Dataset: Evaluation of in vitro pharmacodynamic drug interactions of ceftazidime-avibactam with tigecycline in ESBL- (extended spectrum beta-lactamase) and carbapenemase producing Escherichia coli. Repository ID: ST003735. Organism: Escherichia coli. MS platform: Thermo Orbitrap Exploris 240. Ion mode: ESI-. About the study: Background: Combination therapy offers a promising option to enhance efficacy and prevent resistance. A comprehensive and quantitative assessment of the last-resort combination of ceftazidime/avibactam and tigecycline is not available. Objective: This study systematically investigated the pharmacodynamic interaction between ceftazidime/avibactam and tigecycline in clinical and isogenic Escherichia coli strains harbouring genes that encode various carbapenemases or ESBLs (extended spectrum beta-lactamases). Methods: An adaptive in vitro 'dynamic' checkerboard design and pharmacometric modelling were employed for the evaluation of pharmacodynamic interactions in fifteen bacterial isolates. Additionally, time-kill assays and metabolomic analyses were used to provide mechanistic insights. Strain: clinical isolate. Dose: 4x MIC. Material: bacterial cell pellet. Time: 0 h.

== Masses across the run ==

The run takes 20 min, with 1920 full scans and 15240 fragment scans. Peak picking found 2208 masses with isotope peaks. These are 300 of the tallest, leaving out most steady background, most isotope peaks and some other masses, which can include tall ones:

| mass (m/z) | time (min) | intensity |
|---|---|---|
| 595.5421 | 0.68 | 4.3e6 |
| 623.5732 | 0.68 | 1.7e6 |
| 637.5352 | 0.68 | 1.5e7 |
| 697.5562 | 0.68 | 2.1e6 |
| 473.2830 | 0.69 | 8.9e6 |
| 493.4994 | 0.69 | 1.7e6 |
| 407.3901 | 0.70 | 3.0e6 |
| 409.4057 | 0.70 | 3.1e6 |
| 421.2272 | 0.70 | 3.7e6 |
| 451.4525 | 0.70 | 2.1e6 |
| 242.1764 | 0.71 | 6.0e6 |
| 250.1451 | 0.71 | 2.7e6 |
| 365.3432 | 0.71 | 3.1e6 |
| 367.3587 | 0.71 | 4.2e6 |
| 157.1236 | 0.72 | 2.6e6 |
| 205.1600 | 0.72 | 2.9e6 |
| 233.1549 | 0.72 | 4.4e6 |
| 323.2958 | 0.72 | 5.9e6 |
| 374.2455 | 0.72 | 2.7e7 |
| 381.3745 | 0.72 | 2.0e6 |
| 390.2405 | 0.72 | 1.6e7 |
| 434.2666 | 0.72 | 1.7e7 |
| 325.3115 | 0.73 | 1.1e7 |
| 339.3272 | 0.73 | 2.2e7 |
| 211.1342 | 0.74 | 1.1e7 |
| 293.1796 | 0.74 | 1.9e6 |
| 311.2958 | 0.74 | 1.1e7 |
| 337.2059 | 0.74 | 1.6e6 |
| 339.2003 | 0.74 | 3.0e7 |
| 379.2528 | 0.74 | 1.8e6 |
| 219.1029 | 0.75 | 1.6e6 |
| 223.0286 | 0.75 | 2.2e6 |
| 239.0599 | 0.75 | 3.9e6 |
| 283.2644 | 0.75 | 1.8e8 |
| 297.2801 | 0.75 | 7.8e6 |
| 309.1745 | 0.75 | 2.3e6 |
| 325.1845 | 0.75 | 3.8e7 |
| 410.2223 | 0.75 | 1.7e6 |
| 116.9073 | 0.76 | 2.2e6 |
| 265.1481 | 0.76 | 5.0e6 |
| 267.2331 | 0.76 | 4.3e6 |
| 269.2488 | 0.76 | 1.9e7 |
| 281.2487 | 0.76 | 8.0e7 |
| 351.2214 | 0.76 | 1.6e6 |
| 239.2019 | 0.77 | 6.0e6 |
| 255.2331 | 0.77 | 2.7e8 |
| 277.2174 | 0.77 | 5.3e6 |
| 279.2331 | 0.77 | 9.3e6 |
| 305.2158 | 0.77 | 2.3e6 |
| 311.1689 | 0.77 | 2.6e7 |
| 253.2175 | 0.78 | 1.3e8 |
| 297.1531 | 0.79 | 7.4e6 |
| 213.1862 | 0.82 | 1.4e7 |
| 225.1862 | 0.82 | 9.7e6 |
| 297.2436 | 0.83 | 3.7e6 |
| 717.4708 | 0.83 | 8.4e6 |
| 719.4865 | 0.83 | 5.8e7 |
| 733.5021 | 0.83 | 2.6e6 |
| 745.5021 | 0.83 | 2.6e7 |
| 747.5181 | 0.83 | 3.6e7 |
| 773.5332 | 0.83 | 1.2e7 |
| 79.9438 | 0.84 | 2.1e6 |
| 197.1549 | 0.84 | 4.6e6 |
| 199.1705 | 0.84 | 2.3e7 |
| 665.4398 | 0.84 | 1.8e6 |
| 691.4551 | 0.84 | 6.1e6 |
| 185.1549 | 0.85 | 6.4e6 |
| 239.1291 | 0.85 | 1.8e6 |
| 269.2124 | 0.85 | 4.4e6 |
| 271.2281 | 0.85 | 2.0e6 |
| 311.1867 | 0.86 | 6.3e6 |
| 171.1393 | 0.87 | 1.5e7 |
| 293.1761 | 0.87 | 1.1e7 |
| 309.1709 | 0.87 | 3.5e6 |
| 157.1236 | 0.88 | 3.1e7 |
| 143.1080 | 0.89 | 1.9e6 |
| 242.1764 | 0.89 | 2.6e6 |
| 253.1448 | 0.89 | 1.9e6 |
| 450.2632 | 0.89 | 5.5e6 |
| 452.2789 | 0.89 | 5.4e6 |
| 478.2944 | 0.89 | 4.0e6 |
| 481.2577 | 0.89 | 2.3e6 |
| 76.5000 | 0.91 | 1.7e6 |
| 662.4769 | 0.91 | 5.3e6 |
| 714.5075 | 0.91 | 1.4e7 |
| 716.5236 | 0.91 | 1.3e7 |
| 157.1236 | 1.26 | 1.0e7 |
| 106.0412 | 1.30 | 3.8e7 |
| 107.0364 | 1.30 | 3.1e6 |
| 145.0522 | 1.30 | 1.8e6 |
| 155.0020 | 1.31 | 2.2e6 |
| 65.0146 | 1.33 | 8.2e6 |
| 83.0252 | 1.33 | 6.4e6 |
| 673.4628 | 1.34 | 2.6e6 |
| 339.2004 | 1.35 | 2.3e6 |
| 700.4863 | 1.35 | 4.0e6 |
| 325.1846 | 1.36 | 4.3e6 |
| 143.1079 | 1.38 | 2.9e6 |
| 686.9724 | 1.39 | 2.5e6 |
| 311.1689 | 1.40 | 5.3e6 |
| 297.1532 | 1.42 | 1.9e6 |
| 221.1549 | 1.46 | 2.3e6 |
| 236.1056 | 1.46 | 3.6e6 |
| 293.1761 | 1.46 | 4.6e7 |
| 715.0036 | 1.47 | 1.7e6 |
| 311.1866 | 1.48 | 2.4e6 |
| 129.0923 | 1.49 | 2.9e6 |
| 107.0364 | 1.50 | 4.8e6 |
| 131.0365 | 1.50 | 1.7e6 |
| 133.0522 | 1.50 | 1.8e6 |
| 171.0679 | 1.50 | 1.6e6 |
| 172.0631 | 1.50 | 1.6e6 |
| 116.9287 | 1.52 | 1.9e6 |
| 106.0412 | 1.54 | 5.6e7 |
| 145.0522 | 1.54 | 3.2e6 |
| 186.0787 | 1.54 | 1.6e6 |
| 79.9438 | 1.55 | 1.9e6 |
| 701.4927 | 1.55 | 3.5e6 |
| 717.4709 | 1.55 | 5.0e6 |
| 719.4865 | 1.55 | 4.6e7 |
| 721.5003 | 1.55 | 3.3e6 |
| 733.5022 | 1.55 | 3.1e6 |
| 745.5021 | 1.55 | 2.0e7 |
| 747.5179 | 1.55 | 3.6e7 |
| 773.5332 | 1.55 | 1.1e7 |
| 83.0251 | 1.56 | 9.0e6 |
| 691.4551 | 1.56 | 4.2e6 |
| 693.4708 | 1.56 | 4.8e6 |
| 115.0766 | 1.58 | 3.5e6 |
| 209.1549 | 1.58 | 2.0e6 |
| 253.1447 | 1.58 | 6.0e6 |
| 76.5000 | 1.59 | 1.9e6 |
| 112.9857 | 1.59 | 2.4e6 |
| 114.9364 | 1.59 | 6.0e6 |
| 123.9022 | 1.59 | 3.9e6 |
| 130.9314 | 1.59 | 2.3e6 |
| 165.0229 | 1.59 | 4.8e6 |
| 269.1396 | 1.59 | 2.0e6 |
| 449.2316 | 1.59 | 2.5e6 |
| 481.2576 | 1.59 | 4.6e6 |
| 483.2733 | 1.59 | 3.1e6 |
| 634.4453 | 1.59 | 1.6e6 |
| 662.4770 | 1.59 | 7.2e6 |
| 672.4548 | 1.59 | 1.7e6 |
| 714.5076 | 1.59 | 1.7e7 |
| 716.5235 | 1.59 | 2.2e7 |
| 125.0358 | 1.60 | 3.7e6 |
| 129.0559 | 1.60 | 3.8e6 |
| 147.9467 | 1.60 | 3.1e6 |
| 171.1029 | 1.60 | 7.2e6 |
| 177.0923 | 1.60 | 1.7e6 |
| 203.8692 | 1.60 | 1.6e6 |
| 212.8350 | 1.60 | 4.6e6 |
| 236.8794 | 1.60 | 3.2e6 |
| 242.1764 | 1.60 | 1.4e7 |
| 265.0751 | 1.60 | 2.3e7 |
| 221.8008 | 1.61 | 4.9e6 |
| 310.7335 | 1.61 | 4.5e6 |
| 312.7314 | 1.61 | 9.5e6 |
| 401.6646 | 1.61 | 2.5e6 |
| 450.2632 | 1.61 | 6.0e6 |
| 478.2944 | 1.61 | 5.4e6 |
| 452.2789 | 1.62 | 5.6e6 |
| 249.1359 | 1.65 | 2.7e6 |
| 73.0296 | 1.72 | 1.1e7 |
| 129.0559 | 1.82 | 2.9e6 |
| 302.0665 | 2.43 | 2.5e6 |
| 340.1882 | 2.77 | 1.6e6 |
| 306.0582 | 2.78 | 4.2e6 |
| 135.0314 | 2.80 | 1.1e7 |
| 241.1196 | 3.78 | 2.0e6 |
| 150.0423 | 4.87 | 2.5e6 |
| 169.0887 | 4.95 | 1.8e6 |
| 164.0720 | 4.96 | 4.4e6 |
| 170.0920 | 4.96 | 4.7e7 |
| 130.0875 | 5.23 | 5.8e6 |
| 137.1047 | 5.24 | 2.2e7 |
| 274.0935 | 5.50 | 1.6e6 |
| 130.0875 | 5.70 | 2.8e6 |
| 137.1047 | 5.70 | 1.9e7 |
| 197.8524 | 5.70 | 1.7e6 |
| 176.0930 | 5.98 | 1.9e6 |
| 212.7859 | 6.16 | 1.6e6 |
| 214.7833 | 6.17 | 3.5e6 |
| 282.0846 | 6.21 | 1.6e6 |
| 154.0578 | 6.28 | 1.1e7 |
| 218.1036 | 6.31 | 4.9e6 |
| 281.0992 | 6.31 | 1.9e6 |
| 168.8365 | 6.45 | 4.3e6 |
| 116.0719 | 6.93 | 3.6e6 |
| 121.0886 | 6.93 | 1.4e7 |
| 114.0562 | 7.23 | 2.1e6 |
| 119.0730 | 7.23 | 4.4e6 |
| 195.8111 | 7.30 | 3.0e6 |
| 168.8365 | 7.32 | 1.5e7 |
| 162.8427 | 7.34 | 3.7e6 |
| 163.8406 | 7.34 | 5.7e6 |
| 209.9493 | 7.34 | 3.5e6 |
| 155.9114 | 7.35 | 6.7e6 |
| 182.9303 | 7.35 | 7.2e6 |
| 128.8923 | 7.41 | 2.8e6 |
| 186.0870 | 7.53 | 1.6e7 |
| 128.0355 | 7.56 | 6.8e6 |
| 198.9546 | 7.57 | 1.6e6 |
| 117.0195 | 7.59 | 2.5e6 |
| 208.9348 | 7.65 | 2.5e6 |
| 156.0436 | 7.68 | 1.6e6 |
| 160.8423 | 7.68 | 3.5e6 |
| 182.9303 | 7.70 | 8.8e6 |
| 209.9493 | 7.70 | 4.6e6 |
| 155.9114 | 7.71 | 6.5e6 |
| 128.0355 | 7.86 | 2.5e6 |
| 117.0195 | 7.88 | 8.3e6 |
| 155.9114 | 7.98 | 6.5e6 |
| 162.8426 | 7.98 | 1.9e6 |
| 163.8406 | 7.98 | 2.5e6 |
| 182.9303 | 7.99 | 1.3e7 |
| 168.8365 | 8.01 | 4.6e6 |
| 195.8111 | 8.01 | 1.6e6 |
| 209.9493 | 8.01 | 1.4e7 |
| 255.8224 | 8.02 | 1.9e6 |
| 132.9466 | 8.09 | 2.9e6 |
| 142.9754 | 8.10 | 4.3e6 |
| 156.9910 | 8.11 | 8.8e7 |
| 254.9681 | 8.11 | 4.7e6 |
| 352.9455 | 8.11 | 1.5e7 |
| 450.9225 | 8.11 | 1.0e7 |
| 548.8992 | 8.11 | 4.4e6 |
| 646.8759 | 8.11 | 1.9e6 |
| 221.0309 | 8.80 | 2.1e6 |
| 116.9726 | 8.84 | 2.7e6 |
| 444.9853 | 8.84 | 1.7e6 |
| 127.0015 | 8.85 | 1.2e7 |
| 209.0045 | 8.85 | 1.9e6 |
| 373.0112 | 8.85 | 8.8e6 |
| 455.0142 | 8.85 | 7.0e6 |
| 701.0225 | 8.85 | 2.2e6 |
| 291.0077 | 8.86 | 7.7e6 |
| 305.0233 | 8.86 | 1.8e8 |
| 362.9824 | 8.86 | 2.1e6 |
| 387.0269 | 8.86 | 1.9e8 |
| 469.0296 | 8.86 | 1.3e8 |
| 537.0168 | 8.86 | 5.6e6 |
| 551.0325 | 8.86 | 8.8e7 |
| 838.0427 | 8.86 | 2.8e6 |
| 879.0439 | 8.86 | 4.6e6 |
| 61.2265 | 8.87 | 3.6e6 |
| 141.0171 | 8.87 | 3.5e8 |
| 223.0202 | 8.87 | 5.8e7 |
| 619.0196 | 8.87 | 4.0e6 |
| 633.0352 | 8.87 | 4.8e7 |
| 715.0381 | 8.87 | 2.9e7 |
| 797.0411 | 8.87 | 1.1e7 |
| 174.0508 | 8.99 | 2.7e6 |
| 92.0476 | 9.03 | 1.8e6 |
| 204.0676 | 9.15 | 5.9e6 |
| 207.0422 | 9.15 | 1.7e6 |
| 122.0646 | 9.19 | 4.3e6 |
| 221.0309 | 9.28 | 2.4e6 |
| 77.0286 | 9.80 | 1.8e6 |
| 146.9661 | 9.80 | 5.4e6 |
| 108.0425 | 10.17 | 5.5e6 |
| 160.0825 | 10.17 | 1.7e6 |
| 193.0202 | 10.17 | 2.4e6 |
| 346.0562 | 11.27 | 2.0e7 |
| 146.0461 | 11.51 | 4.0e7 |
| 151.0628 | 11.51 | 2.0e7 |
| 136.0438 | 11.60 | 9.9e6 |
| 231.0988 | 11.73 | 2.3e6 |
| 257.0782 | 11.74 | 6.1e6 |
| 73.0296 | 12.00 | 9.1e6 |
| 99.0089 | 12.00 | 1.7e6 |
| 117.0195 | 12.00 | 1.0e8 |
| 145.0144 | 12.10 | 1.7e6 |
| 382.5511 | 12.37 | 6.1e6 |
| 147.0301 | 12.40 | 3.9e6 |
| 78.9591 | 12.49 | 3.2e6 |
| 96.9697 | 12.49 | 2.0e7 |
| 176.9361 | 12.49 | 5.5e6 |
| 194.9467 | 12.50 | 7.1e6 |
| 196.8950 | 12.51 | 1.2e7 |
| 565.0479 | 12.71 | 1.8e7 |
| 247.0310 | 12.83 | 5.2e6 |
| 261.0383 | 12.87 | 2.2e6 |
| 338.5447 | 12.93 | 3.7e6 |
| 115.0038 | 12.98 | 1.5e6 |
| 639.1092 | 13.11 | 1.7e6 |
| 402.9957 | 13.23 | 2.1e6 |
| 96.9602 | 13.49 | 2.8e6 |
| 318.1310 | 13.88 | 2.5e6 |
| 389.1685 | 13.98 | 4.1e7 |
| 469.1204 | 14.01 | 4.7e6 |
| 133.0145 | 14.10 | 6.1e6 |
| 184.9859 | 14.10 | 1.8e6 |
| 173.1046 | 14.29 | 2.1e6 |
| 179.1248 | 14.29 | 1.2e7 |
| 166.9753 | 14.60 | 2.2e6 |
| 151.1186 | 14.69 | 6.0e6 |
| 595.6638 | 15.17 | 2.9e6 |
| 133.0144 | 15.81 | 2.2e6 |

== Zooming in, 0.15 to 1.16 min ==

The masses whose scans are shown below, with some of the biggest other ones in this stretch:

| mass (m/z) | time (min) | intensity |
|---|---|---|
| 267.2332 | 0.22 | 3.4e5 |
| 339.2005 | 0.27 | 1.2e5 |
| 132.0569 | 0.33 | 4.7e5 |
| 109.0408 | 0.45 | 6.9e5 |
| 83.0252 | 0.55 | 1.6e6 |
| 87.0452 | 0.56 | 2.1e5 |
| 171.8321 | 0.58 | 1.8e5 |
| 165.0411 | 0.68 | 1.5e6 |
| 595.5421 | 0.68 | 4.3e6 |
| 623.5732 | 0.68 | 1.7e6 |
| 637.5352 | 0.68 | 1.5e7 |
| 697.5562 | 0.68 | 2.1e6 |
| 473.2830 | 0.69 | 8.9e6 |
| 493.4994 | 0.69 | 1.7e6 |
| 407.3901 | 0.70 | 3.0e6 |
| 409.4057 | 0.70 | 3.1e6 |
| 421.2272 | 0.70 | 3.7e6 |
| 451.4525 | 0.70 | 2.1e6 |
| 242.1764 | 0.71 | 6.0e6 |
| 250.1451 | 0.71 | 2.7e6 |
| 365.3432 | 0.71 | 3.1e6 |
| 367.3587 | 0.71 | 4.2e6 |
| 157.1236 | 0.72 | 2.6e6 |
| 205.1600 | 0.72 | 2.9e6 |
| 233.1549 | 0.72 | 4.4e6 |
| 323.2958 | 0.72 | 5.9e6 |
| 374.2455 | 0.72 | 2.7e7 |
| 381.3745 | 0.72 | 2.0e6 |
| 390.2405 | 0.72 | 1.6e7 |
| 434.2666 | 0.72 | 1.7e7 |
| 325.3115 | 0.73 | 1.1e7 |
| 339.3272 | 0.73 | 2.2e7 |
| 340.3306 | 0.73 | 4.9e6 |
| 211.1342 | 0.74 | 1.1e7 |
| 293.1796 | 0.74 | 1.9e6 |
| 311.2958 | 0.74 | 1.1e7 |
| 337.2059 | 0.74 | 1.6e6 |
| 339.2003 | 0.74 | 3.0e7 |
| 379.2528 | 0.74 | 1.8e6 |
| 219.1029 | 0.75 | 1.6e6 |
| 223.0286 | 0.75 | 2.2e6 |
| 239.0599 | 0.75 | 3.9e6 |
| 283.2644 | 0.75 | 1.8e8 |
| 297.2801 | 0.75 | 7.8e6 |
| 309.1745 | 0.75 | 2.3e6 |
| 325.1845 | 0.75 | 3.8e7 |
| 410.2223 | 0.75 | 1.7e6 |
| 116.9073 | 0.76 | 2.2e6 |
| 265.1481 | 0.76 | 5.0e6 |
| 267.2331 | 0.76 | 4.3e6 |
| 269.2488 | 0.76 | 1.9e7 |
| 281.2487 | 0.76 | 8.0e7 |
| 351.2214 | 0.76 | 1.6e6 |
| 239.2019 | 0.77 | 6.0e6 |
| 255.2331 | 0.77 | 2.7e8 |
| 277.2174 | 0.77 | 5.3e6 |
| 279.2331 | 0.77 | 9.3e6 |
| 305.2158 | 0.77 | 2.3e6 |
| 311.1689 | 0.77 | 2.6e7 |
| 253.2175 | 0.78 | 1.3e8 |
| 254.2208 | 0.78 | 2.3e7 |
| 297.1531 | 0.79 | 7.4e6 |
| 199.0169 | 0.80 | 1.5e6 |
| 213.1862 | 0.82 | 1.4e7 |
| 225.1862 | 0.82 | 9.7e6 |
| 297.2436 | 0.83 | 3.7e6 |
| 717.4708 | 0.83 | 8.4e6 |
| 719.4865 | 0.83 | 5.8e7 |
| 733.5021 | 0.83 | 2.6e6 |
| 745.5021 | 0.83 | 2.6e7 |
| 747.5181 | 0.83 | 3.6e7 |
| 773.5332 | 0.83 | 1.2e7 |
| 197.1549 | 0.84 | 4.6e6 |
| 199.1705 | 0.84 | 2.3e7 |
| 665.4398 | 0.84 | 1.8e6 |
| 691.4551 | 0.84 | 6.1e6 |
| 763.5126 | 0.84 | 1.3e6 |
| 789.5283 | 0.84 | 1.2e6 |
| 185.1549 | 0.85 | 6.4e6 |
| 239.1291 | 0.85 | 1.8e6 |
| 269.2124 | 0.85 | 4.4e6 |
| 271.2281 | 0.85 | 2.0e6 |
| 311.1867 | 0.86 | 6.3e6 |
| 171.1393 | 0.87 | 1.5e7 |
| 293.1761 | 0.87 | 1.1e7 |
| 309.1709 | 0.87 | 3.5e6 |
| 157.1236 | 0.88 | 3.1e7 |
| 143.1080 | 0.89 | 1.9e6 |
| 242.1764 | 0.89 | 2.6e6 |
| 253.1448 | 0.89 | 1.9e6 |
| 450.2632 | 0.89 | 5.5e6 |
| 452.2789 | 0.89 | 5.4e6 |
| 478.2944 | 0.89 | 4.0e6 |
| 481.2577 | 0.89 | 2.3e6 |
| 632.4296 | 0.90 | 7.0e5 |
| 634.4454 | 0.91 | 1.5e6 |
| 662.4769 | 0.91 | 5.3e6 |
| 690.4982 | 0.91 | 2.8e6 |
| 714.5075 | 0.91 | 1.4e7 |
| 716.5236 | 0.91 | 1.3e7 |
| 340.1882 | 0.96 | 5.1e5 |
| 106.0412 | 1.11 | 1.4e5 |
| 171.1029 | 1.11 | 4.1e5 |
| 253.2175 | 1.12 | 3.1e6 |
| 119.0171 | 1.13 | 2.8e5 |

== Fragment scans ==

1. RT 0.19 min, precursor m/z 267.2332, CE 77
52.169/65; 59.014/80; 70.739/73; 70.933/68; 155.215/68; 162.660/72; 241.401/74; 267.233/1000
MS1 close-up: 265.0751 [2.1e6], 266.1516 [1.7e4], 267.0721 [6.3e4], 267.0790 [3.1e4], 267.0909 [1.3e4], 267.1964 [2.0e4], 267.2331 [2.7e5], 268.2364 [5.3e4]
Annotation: Tentative composition C17H31O2-. This scan alone may not settle the call.

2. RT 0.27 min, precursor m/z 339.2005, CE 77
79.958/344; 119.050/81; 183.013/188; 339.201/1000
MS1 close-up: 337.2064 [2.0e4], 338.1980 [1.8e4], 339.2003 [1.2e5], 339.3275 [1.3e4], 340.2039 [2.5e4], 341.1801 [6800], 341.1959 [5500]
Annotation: Likely calcium adduct ion: CaC13H35N2O3S-.

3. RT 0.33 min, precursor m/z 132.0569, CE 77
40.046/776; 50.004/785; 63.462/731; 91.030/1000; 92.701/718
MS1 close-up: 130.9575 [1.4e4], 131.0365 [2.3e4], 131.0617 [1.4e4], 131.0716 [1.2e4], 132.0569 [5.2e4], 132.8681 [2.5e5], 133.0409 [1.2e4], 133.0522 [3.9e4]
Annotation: Likely formula C7H7N3 ([M-H]-, ion C7H6N3-). Much of the strong signal is not assigned to this ion.

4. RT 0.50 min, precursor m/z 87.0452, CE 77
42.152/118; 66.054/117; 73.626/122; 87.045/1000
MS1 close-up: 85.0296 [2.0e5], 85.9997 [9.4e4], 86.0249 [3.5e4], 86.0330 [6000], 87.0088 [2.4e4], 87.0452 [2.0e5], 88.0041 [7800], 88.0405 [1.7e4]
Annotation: Tentative composition C4H7O2-. This scan alone may not settle the call.

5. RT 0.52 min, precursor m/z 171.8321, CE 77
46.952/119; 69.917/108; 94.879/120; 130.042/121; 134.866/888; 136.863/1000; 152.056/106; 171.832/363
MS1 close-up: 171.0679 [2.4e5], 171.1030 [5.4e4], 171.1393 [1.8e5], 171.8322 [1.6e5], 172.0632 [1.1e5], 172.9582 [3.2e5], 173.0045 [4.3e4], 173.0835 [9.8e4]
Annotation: Likely inorganic or metal-containing ion. This scan alone may not settle the call. The spectrum may be mixed.

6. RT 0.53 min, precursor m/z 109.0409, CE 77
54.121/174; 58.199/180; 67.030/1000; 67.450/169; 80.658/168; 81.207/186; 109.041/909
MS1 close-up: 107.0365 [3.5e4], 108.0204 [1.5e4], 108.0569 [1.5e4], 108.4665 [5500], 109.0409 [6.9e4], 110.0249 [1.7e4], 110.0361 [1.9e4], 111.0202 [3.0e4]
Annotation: Likely formula C5H6N2O ([M-H]-, ion C5H5N2O-). This scan alone may not settle the call.
Peak assignments:
- 67.030: C3H3N2- loss of C2H2O
- 109.041: precursor
Ranked candidates for C5H6N2O [M-H]-:
- N-[(Z)-2-cyanoethenyl]acetamide, CC(=O)NC=CC#N (0.39)
- N-(1-cyanoethenyl)acetamide, C=C(C#N)NC(C)=O (0.07)
- other (0.54)

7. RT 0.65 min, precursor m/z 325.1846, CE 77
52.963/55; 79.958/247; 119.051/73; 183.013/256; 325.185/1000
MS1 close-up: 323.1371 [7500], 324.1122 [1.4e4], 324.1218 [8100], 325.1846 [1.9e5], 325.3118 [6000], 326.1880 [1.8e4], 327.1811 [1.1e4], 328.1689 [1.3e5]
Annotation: Likely formula C18H30O3S ([M-H]-, ion C18H29O3S-). Class: Benzene and substituted derivatives.
Peak assignments:
- 119.051: C8H7O-
- 183.013: C8H7O3S- loss of C10H22
- 325.185: precursor
Ranked candidates for C18H30O3S [M-H]-:
- 4-dodecan-3-ylbenzenesulfonic acid, CCCCCCCCCC(CC)c1ccc(S(=O)(=O)O)cc1 (0.14)
- 2-dodecan-3-ylbenzenesulfonic acid, CCCCCCCCCC(CC)c1ccccc1S(=O)(=O)O (0.05)
- 4-dodecan-2-ylbenzenesulfonic acid, CCCCCCCCCCC(C)c1ccc(S(=O)(=O)O)cc1 (0.05)
- other (0.76)

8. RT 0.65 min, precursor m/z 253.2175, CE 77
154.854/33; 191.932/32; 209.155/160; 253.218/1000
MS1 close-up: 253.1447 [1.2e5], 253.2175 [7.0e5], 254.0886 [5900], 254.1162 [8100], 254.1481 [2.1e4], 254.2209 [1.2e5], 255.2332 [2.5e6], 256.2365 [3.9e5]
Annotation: The ion is C16H29O2-. Possibly formed in the source.
Peak assignments:
- 209.155: C13H21O2- loss of C3H8
- 253.218: precursor

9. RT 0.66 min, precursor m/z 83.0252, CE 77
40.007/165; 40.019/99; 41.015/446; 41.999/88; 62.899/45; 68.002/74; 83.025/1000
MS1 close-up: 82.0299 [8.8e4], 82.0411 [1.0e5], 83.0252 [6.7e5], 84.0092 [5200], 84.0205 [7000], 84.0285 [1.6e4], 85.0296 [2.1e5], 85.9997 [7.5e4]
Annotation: Likely formula C3H4N2O ([M-H]-, ion C3H3N2O-).
Peak assignments:
- 40.019: C2H2N- loss of HNCO
- 41.999: CNO- loss of C2H3N
- 68.002: C2N2O-•
- 83.025: precursor
Ranked candidates for C3H4N2O [M-H]-:
- N-cyanoacetamide, CC(=O)NC#N (0.25)
- other (0.75)

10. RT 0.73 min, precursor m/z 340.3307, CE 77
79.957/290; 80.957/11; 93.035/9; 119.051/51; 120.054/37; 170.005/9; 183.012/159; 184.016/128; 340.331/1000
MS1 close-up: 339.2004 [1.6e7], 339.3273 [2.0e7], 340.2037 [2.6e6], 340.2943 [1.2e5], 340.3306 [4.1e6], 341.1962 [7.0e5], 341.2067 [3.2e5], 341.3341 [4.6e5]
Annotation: Tentative composition C22H43O2-. What was isolated is the M+1 isotope of that ion.

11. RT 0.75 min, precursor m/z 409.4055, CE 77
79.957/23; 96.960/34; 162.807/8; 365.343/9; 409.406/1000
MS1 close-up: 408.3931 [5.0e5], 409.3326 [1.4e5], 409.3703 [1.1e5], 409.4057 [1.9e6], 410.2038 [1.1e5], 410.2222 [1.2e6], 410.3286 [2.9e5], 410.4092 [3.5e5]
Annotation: Tentative composition C27H53O2-.

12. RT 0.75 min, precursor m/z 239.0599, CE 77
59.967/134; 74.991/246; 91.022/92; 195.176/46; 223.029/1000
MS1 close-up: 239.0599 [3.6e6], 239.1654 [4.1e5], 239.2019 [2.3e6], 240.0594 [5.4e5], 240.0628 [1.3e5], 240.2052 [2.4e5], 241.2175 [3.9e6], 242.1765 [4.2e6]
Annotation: Best formula C8H16O6S as [M-H]-; not identified further.
Peak assignments:
- 74.991: C2H3OS- loss of C6H12O5
- 91.022: C3H7OS- loss of C5H8O5
- 223.029: C7H11O6S- loss of CH4

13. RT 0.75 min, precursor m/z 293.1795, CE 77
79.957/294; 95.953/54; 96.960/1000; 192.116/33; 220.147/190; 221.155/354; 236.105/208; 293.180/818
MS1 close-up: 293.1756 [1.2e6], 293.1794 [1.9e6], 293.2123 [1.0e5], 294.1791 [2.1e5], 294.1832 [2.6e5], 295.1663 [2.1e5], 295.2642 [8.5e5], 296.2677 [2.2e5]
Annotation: C14H30O4S, [M-H]-: Myristyl sulfate or an isomer (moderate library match). CCCCCCCCCCCCCCOS(=O)(=O)O Branching and double-bond position are not determined by this spectrum.
Peak assignments:
- 96.960: HO4S- loss of C14H28
- 221.155: C14H21O2-
- 293.180: precursor

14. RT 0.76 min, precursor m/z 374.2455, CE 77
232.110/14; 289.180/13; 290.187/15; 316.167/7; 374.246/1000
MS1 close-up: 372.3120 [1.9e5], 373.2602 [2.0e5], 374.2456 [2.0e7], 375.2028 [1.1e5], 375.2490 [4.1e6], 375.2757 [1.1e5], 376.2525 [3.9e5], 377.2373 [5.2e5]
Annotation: Tentatively CC(C)(C)C(=O)Nc1cc(NC(=O)C(C)(C)C)cc(NC(=O)C(C)(C)C)c1 (C21H33N3O3, [M-H]-).
Peak assignments:
- 232.110: C12H14N3O2- loss of C9H18O
- 289.180: C16H23N3O2-•
- 290.187: C16H24N3O2- loss of C5H8O
- 316.167: C17H22N3O3- loss of C4H10
- 374.246: precursor
Ranked candidates for C21H33N3O3 [M-H]-:
- CC(C)(C)C(=O)Nc1cc(NC(=O)C(C)(C)C)cc(NC(=O)C(C)(C)C)c1 (0.55)
- other (0.45)

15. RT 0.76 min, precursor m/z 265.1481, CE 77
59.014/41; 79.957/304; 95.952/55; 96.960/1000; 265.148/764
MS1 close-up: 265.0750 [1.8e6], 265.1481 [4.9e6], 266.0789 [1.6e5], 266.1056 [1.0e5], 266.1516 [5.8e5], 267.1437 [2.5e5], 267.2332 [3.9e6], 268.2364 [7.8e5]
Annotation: Dodecyl sulfate, CCCCCCCCCCCCOS(=O)(=O)O or a close isomer (C12H26O4S, [M-H]-).
Peak assignments:
- 59.014: C2H3O2-
- 96.960: HO4S- loss of C12H24
- 265.148: precursor

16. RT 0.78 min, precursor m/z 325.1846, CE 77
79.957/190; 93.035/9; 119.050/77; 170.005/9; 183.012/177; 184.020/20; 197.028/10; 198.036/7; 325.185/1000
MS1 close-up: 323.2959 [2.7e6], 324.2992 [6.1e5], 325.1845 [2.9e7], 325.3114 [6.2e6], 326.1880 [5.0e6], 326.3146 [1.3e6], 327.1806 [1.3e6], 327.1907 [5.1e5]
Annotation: The ion is C18H29O3S-.
Peak assignments:
- 93.035: C6H5O-
- 119.050: C8H7O-
- 183.012: C8H7O3S- loss of C10H22
- 184.020: C8H8O3S-•
- 197.028: C9H9O3S- loss of C9H20
- 325.185: precursor

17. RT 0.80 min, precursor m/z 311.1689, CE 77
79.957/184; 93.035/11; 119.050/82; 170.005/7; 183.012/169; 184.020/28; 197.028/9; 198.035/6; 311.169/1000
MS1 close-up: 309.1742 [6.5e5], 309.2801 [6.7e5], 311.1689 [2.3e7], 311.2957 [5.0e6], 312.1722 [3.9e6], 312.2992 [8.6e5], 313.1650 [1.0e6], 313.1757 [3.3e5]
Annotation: Likely formula C17H28O3S ([M-H]-, ion C17H27O3S-).
Peak assignments:
- 93.035: C6H5O-
- 119.050: C8H7O- loss of C9H20O2S
- 183.012: C8H7O3S- loss of C9H20
- 184.020: C8H8O3S-•
- 197.028: C9H9O3S- loss of C8H18
- 311.169: precursor
Ranked candidates for C17H28O3S [M-H]-:
- 4-undecan-3-ylbenzenesulfonic acid, CCCCCCCCC(CC)c1ccc(S(=O)(=O)O)cc1 (0.14)
- 4-undecan-2-ylbenzenesulfonic acid, CCCCCCCCCC(C)c1ccc(S(=O)(=O)O)cc1 (0.08)
- other (0.78)

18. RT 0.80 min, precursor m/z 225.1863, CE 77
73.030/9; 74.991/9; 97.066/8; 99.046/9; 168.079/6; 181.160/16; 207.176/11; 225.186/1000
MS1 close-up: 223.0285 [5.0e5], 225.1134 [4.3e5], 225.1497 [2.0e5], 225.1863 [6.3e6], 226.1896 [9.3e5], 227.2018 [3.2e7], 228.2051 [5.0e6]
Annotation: The ion is C14H25O2-. Possibly formed in the source.
Peak assignments:
- 73.030: C3H5O2- loss of C11H20
- 97.066: C6H9O- loss of C8H16O
- 99.046: C5H7O2- loss of C9H18
- 181.160: C12H21O- loss of C2H4O
- 207.176: C14H23O- loss of H2O
- 225.186: precursor

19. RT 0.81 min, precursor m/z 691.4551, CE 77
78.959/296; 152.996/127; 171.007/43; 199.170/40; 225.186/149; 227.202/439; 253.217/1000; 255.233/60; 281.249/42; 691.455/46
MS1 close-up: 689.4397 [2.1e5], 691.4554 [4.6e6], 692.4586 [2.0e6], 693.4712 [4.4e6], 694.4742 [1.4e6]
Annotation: Level 3: PG 14:0_16:1 | C36H69O10P | [M-H]-.
Peak assignments:
- 78.959: O3P-
- 152.996: C3H6O5P-
- 171.007: C3H8O6P-
- 199.170: C12H23O2-
- 225.186: C14H25O2-
- 227.202: C14H27O2-
- 253.217: C16H29O2-
- 255.233: C16H31O2-
- 281.249: C18H33O2-
- 691.455: precursor

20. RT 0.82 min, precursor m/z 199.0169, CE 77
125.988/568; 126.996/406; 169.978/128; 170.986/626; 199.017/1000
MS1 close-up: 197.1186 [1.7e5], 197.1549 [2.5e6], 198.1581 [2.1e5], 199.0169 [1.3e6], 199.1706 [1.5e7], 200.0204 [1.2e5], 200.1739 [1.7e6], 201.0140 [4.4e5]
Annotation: Likely formula C9H9ClO3 ([M-H]-, ion C9H8ClO3-).
Peak assignments:
- 125.988: C6H3ClO-•
- 126.996: C6H4ClO- loss of C3H4O2
- 169.978: C7H3ClO3-•
- 170.986: C7H4ClO3- loss of C2H4
- 199.017: precursor

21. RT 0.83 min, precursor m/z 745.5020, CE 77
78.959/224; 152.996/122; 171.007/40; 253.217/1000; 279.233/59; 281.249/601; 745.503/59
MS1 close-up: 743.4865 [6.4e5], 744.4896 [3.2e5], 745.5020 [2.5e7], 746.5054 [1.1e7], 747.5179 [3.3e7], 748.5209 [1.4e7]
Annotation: phosphatidylglycerol (or its isomer BMP); PG 16:1_18:1; C40H75O10P; [M-H]-.
Peak assignments:
- 78.959: O3P-
- 152.996: C3H6O5P-
- 171.007: C3H8O6P-
- 253.217: C16H29O2-
- 279.233: C18H31O2-
- 281.249: C18H33O2-
- 745.503: precursor

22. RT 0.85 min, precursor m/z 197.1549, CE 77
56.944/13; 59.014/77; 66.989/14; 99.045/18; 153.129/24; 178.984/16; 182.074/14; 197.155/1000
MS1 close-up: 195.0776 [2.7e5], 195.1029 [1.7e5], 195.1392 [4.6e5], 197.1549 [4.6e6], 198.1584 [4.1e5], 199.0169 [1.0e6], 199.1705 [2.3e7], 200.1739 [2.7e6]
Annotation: Likely formula C12H22O2 ([M-H]-, ion C12H21O2-).
Peak assignments:
- 59.014: C2H3O2- loss of C10H18
- 99.045: C5H7O2- loss of C7H14
- 153.129: C10H17O- loss of C2H4O
- 197.155: precursor

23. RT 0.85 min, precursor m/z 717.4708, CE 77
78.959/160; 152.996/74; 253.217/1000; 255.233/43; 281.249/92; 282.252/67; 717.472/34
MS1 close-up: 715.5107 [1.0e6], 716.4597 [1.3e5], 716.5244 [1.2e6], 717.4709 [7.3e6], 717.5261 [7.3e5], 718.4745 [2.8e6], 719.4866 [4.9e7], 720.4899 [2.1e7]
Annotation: Level 3: PG 16:1_16:1 | C38H71O10P | [M-H]-.
Peak assignments:
- 78.959: O3P-
- 152.996: C3H6O5P-
- 253.217: C16H29O2-
- 255.233: C16H31O2-
- 281.249: C18H33O2-
- 717.472: precursor

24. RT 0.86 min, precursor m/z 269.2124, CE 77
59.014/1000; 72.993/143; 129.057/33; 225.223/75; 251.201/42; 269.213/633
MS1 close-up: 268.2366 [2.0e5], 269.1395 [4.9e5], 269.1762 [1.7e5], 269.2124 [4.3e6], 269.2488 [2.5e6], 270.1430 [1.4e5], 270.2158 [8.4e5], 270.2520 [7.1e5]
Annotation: The ion is C16H29O3-. Possibly formed in the source.
Peak assignments:
- 59.014: C2H3O2-
- 72.993: C2HO3- loss of C14H28
- 225.223: C15H29O- loss of CO2
- 251.201: C16H27O2- loss of H2O
- 269.213: precursor

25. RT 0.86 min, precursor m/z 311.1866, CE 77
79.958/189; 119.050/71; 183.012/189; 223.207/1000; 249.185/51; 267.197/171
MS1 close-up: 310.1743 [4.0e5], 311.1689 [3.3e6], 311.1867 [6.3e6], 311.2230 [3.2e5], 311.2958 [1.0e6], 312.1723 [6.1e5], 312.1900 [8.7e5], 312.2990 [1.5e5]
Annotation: Likely formula C17H28O5 ([M-H]-, ion C17H27O5-).
Peak assignments:
- 119.050: C8H7O- loss of C9H20O4
- 223.207: C15H27O- loss of C2O4
- 249.185: C16H25O2- loss of CH2O3
- 267.197: C16H27O3- loss of CO2
Ranked candidates for C17H28O5 [M-H]-:
- 11-(2-hydroxy-3,4-dimethyl-5-oxofuran-2-yl)undecanoic acid, CC1=C(C)C(O)(CCCCCCCCCCC(=O)O)OC1=O (0.19)
- COC(C)(C)CCCC(C)CC=C(C(=O)O)C(C)=CC(=O)O (0.15)
- 5-oxo-2-(1-oxododecan-2-yl)oxolane-2-carboxylic acid, CCCCCCCCCCC(C=O)C1(C(=O)O)CCC(=O)O1 (0.03)
- other (0.63)

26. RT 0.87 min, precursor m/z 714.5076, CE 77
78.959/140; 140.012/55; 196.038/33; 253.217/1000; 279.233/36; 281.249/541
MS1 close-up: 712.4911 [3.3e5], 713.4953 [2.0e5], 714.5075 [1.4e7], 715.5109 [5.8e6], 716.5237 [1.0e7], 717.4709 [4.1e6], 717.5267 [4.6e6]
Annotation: The fragments point to phosphatidylethanolamine: PE 16:1_18:1, C39H74NO8P, [M-H]-. Chain lengths come from the fragments; sn-positions and double-bond positions are open.
Peak assignments:
- 78.959: O3P-
- 140.012: C2H7NO4P-
- 253.217: C16H29O2-
- 281.249: C18H33O2-

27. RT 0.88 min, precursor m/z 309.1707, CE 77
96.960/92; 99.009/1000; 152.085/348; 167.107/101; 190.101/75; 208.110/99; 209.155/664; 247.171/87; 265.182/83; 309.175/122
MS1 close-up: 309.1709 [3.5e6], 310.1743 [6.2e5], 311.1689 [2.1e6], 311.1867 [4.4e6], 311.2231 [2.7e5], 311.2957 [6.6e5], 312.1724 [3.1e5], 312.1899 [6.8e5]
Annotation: The ion is C17H25O5-.
Peak assignments:
- 99.009: C4H3O3-
- 152.085: C9H12O2-•
- 167.107: C10H15O2- loss of C7H10O3
- 209.155: C13H21O2- loss of C4H4O3
- 247.171: C16H23O2- loss of CH2O3
- 265.182: C16H25O3- loss of CO2
- 309.175: precursor

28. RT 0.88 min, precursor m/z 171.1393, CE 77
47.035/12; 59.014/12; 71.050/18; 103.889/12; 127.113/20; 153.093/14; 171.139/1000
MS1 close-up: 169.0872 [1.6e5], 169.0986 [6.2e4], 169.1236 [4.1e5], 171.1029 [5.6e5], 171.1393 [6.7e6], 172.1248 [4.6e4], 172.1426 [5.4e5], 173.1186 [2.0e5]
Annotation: Likely formula C10H20O2 ([M-H]-, ion C10H19O2-).
Peak assignments:
- 59.014: C2H3O2- loss of C8H16
- 71.050: C4H7O- loss of C6H12O
- 127.113: C8H15O- loss of C2H4O
- 171.139: precursor

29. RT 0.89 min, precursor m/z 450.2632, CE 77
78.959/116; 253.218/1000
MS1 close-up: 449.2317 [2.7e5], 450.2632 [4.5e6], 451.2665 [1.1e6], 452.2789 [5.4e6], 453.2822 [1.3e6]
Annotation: lysophosphatidylethanolamine; LPE 16:1; C21H42NO7P; [M-H]-.
Peak assignments:
- 78.959: O3P-
- 253.218: C16H29O2- loss of C5H12NO5P

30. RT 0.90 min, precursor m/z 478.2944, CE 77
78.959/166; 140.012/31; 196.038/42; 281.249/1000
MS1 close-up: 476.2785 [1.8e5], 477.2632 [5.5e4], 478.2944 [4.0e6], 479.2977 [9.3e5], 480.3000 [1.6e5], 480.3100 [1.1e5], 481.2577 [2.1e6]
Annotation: LPE 18:1, C23H46NO7P, [M-H]-; lysophosphatidylethanolamine by its class-specific fragments. The chain is known only by its carbons and double bonds.
Peak assignments:
- 78.959: O3P-
- 196.038: C5H11NO5P-
- 281.249: C18H33O2- loss of C5H12NO5P

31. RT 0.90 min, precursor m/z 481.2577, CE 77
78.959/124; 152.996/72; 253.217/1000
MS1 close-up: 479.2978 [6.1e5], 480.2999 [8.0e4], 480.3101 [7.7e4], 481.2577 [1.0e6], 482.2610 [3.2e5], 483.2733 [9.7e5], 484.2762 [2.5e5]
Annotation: lysophosphatidylglycerol; LPG 16:1; C22H43O9P; [M-H]-. Double-bond position and branching are not determined.
Peak assignments:
- 78.959: O3P-
- 152.996: C3H6O5P-
- 253.217: C16H29O2-

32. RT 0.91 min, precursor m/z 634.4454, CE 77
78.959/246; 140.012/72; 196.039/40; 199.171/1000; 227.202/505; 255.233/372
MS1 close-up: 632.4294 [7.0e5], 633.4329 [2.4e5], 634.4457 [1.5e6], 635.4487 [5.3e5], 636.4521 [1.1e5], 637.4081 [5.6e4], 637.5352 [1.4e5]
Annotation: Lipid: PE 28:0 (C33H66NO8P, [M-H]-). Only the total of carbons and double bonds is known.
Peak assignments:
- 78.959: O3P-
- 140.012: C2H7NO4P-
- 196.039: C5H11NO5P-
- 199.171: C12H23O2-
- 227.202: C14H27O2-
- 255.233: C16H31O2-

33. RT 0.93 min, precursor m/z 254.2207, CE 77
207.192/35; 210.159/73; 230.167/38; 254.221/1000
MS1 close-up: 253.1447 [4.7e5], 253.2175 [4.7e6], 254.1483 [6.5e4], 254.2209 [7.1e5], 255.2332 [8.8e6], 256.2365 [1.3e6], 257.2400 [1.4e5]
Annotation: The ion is C16H29O2-. What was isolated is the M+1 isotope of that ion.

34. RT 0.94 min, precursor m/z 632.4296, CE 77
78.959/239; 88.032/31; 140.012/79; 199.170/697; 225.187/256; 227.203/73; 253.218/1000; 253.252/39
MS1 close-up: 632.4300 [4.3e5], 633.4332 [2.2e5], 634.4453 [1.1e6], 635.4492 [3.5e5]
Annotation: Lipid: PE 12:0_16:1 (C33H64NO8P, [M-H]-).
Peak assignments:
- 78.959: O3P-
- 140.012: C2H7NO4P-
- 199.170: C12H23O2-
- 225.187: C14H25O2-
- 253.218: C16H29O2-

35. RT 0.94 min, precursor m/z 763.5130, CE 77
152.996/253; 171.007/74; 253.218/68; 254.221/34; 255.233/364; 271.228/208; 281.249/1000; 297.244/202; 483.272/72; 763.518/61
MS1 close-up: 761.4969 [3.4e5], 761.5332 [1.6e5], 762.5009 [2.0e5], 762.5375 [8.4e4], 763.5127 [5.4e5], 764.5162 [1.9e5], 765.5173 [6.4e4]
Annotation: Tentative composition C40H76O11P-.
Peak assignments:
- 152.996: C3H6O5P-
- 171.007: C3H8O6P-
- 253.218: C16H29O2-
- 255.233: C16H31O2-
- 271.228: C16H31O3-
- 281.249: C18H33O2-
- 297.244: C18H33O3-
- 483.272: C22H44O9P-
- 763.518: precursor

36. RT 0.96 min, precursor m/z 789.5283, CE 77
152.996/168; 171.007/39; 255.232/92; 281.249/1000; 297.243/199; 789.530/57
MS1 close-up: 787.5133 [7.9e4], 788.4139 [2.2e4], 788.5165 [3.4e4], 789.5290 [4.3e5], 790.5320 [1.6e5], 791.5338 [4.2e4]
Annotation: Likely formula C42H79O11P ([M-H]-, ion C42H78O11P-). Class: Glycerophospholipids.
Peak assignments:
- 152.996: C3H6O5P-
- 281.249: C18H33O2-
- 297.243: C18H33O3-
- 789.530: precursor

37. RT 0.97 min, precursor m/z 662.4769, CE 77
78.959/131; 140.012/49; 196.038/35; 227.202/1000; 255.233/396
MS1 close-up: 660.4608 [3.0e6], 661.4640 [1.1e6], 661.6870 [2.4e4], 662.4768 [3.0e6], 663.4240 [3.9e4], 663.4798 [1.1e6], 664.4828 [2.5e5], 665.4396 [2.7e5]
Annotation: Lipid: PE 14:0_16:0 (C35H70NO8P, [M-H]-). The spectrum gives chain length, not branching or attachment site.
Peak assignments:
- 78.959: O3P-
- 140.012: C2H7NO4P-
- 227.202: C14H27O2-
- 255.233: C16H31O2-

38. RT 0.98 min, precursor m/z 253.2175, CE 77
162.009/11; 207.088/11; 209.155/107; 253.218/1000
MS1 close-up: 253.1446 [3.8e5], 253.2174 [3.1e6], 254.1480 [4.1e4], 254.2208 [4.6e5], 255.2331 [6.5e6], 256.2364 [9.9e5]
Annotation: The ion is C16H29O2-. Possibly formed in the source.
Peak assignments:
- 209.155: C13H21O2- loss of C3H8
- 253.218: precursor

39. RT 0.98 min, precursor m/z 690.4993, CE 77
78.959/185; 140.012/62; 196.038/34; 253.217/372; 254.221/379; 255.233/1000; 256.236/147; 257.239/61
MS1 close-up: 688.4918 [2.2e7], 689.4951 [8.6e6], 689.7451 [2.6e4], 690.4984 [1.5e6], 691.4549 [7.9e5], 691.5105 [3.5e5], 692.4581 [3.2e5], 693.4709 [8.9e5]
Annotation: Likely the lipid PE 32:1 (C37H72NO8P, [M-H]-). What was isolated is the M+2 isotope of that ion.

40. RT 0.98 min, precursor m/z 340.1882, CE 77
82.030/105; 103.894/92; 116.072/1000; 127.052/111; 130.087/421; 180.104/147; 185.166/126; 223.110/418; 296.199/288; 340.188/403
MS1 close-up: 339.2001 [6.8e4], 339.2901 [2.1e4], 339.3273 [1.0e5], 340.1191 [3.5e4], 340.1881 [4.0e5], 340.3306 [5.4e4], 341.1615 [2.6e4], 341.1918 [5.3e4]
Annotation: The ion is C16H26N3O5-.
Peak assignments:
- 82.030: C4H4NO-
- 116.072: C5H10NO2-
- 127.052: C5H7N2O2-
- 130.087: C6H12NO2-
- 180.104: C10H14NO2- loss of C6H12N2O3
- 185.166: C10H21N2O- loss of C6H5NO4
- 223.110: C11H15N2O3- loss of C5H11NO2
- 340.188: precursor

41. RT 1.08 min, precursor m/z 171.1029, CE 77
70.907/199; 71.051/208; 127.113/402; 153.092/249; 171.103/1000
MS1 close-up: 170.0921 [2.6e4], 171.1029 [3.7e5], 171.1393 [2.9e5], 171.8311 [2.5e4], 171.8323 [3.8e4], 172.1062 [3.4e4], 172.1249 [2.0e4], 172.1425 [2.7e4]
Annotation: The ion is C9H15O3-.
Peak assignments:
- 71.051: C4H7O- loss of C5H8O2
- 127.113: C8H15O- loss of CO2
- 153.092: C9H13O2- loss of H2O
- 171.103: precursor

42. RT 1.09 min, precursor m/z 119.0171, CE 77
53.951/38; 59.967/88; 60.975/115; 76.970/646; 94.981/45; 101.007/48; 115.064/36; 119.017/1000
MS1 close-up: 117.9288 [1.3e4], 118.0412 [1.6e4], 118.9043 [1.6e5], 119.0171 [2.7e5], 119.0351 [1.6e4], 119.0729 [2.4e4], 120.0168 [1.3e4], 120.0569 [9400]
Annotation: Tentative composition C4H7O2S-. Class: Sulfonyls.
Peak assignments:
- 60.975: CHOS- loss of C3H6O
- 76.970: CHO2S- loss of C3H6
- 101.007: C4H5OS- loss of H2O
- 119.017: precursor

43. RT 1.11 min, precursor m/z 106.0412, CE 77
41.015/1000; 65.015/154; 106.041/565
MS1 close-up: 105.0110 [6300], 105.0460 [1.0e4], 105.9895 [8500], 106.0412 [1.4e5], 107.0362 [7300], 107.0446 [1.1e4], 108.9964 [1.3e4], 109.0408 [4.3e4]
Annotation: Likely formula C5H5N3 ([M-H]-, ion C5H4N3-).
Peak assignments:
- 65.015: C3HN2- loss of C2H3N
- 106.041: precursor
Ranked candidates for C5H5N3 [M-H]-:
- 5-ethynyl-1H-imidazol-2-amine, C#Cc1cnc(N)[nH]1 (0.11)
- CC(CC#N)=NC#N (in silico) (0.04)
- other (0.85)

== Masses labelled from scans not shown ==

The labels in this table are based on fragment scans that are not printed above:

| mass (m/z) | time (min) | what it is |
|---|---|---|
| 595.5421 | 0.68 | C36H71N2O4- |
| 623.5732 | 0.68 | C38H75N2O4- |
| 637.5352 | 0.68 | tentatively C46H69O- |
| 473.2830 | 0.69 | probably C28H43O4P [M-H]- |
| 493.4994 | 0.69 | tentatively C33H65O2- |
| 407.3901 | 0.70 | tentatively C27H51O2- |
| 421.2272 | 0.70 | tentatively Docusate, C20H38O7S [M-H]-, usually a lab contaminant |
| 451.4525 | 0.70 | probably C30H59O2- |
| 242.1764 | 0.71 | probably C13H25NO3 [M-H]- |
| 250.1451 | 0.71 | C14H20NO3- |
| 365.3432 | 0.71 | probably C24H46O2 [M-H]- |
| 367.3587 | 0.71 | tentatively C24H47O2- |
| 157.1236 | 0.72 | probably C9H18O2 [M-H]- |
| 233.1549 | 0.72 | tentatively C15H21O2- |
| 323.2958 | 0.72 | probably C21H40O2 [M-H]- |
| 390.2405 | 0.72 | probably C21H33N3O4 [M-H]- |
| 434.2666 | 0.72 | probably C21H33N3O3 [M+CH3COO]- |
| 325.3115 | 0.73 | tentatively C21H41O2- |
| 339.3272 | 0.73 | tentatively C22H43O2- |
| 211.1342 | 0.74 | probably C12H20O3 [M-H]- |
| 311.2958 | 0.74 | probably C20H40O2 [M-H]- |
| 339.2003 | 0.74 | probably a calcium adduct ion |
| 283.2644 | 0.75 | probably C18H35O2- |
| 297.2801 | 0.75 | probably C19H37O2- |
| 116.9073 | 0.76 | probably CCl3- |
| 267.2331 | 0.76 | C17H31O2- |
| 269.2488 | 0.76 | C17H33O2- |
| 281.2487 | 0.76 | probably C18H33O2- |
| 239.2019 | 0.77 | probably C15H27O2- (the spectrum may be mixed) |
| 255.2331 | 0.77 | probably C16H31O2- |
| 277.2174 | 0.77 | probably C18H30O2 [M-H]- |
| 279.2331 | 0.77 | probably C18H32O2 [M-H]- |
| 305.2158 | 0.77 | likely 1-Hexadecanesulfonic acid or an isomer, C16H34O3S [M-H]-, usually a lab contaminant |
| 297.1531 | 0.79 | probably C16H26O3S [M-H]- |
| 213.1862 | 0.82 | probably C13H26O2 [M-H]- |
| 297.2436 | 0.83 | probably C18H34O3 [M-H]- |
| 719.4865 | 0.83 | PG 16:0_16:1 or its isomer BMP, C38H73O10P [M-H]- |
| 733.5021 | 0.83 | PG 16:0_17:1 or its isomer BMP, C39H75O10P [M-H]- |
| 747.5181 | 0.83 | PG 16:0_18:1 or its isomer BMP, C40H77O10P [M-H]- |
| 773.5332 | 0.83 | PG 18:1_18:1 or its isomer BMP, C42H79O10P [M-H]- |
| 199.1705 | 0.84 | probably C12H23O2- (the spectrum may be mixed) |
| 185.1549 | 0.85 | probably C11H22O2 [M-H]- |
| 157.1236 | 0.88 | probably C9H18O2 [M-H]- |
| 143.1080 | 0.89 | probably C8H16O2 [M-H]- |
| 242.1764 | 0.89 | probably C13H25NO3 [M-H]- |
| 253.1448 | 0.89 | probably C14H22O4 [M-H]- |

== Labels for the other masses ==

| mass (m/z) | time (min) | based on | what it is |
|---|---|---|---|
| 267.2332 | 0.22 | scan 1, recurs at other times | tentatively C17H31O2- (perhaps background, or a peak's tail) |
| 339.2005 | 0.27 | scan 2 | probably a calcium adduct ion |
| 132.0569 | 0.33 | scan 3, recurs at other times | probably C7H7N3 [M-H]- (the spectrum may be mixed) (perhaps background, or a peak's tail) |
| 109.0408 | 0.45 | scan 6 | probably C5H6N2O [M-H]- |
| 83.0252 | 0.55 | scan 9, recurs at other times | probably C3H4N2O [M-H]- (perhaps background, or a peak's tail) |
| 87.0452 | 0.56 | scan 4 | tentatively C4H7O2- |
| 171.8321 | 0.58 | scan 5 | probably an inorganic or metal-containing ion |
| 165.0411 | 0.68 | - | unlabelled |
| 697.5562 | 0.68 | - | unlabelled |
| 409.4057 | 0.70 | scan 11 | tentatively C27H53O2- |
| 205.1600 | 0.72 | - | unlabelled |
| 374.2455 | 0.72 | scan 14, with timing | probably [M-H]- of the molecule that gives 434.2666 (C21H33N3O3) |
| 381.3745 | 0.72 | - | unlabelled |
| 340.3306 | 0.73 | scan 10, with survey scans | probably an isotope peak of 339.3272 |
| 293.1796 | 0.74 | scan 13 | tentatively Myristyl sulfate or an isomer, C14H30O4S [M-H]-, usually a lab contaminant |
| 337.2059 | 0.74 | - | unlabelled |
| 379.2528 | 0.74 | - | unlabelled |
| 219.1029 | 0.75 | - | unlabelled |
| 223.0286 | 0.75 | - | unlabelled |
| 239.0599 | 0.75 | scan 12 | probably C8H16O6S [M-H]- |
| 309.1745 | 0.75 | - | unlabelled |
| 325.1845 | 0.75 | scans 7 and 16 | probably C18H30O3S [M-H]- |
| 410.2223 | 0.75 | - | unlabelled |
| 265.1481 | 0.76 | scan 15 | Dodecyl sulfate or an isomer, C12H26O4S [M-H]-, usually a lab contaminant |
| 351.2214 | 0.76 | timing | probably [M+HCOO]- of the molecule that gives 305.2158 (likely 1-Hexadecanesulfonic acid or an isomer), usually a lab contaminant |
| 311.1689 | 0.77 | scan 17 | probably C17H28O3S [M-H]- |
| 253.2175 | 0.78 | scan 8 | C16H29O2- |
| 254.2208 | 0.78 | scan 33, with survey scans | probably an isotope peak of 253.2175 |
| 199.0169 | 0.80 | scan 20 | probably C9H9ClO3 [M-H]- |
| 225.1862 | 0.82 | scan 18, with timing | C14H25O2-, probably an in-source fragment of the molecule that gives 691.4551 (PG 14:0_16:1 or its isomer BMP) |
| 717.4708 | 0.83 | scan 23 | PG 16:1_16:1 or its isomer BMP, C38H71O10P [M-H]- |
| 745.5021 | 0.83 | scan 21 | PG 16:1_18:1 or its isomer BMP, C40H75O10P [M-H]- |
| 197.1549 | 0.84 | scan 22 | probably C12H22O2 [M-H]- |
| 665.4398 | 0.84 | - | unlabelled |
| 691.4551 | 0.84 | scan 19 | PG 14:0_16:1 or its isomer BMP, C36H69O10P [M-H]- |
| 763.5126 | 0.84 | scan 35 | tentatively C40H76O11P- |
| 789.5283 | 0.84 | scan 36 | probably C42H79O11P [M-H]- |
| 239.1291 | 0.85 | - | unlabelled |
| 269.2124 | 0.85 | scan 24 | C16H29O3- |
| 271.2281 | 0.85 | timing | probably an in-source fragment of the molecule that gives 763.5126 (tentatively C40H76O11P-) |
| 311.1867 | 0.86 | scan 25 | probably C17H28O5 [M-H]- |
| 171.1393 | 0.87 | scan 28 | probably C10H20O2 [M-H]- |
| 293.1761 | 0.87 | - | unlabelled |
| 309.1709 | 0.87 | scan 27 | C17H25O5- |
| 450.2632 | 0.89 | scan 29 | LPE 16:1, C21H42NO7P [M-H]- |
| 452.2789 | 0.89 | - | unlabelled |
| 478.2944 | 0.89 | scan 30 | LPE 18:1, C23H46NO7P [M-H]- |
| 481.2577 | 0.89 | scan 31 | LPG 16:1, C22H43O9P [M-H]- |
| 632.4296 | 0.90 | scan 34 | PE 12:0_16:1, C33H64NO8P [M-H]- |
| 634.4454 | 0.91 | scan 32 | PE 28:0, C33H66NO8P [M-H]- |
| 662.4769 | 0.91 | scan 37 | PE 14:0_16:0, C35H70NO8P [M-H]- |
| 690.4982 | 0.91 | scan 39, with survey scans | probably an isotope peak of 688.4920 |
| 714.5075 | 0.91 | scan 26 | PE 16:1_18:1, C39H74NO8P [M-H]- |
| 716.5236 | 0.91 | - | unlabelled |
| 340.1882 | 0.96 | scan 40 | C16H26N3O5- |
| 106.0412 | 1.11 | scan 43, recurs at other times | probably C5H5N3 [M-H]- (perhaps background, or a peak's tail) |
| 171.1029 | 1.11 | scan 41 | C9H15O3- |
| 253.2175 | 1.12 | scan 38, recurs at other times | C16H29O2- (perhaps background, or a peak's tail) |
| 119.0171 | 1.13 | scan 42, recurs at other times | tentatively C4H7O2S- (perhaps background, or a peak's tail) |

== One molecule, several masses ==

- At 0.72 min, 2 masses probably come from one molecule, C21H33N3O3: 434.2666 [M+CH3COO]- and 374.2455 [M-H]-.
- At 0.77 min, 2 masses probably come from one molecule, likely 1-Hexadecanesulfonic acid or an isomer (C16H34O3S), usually a lab contaminant: 305.2158 [M-H]- and 351.2214 [M+HCOO]-.
- At 0.84 min, 2 masses probably come from one molecule, PG 14:0_16:1 or its isomer BMP (C36H69O10P): 691.4551 [M-H]- and 225.1862 fragment.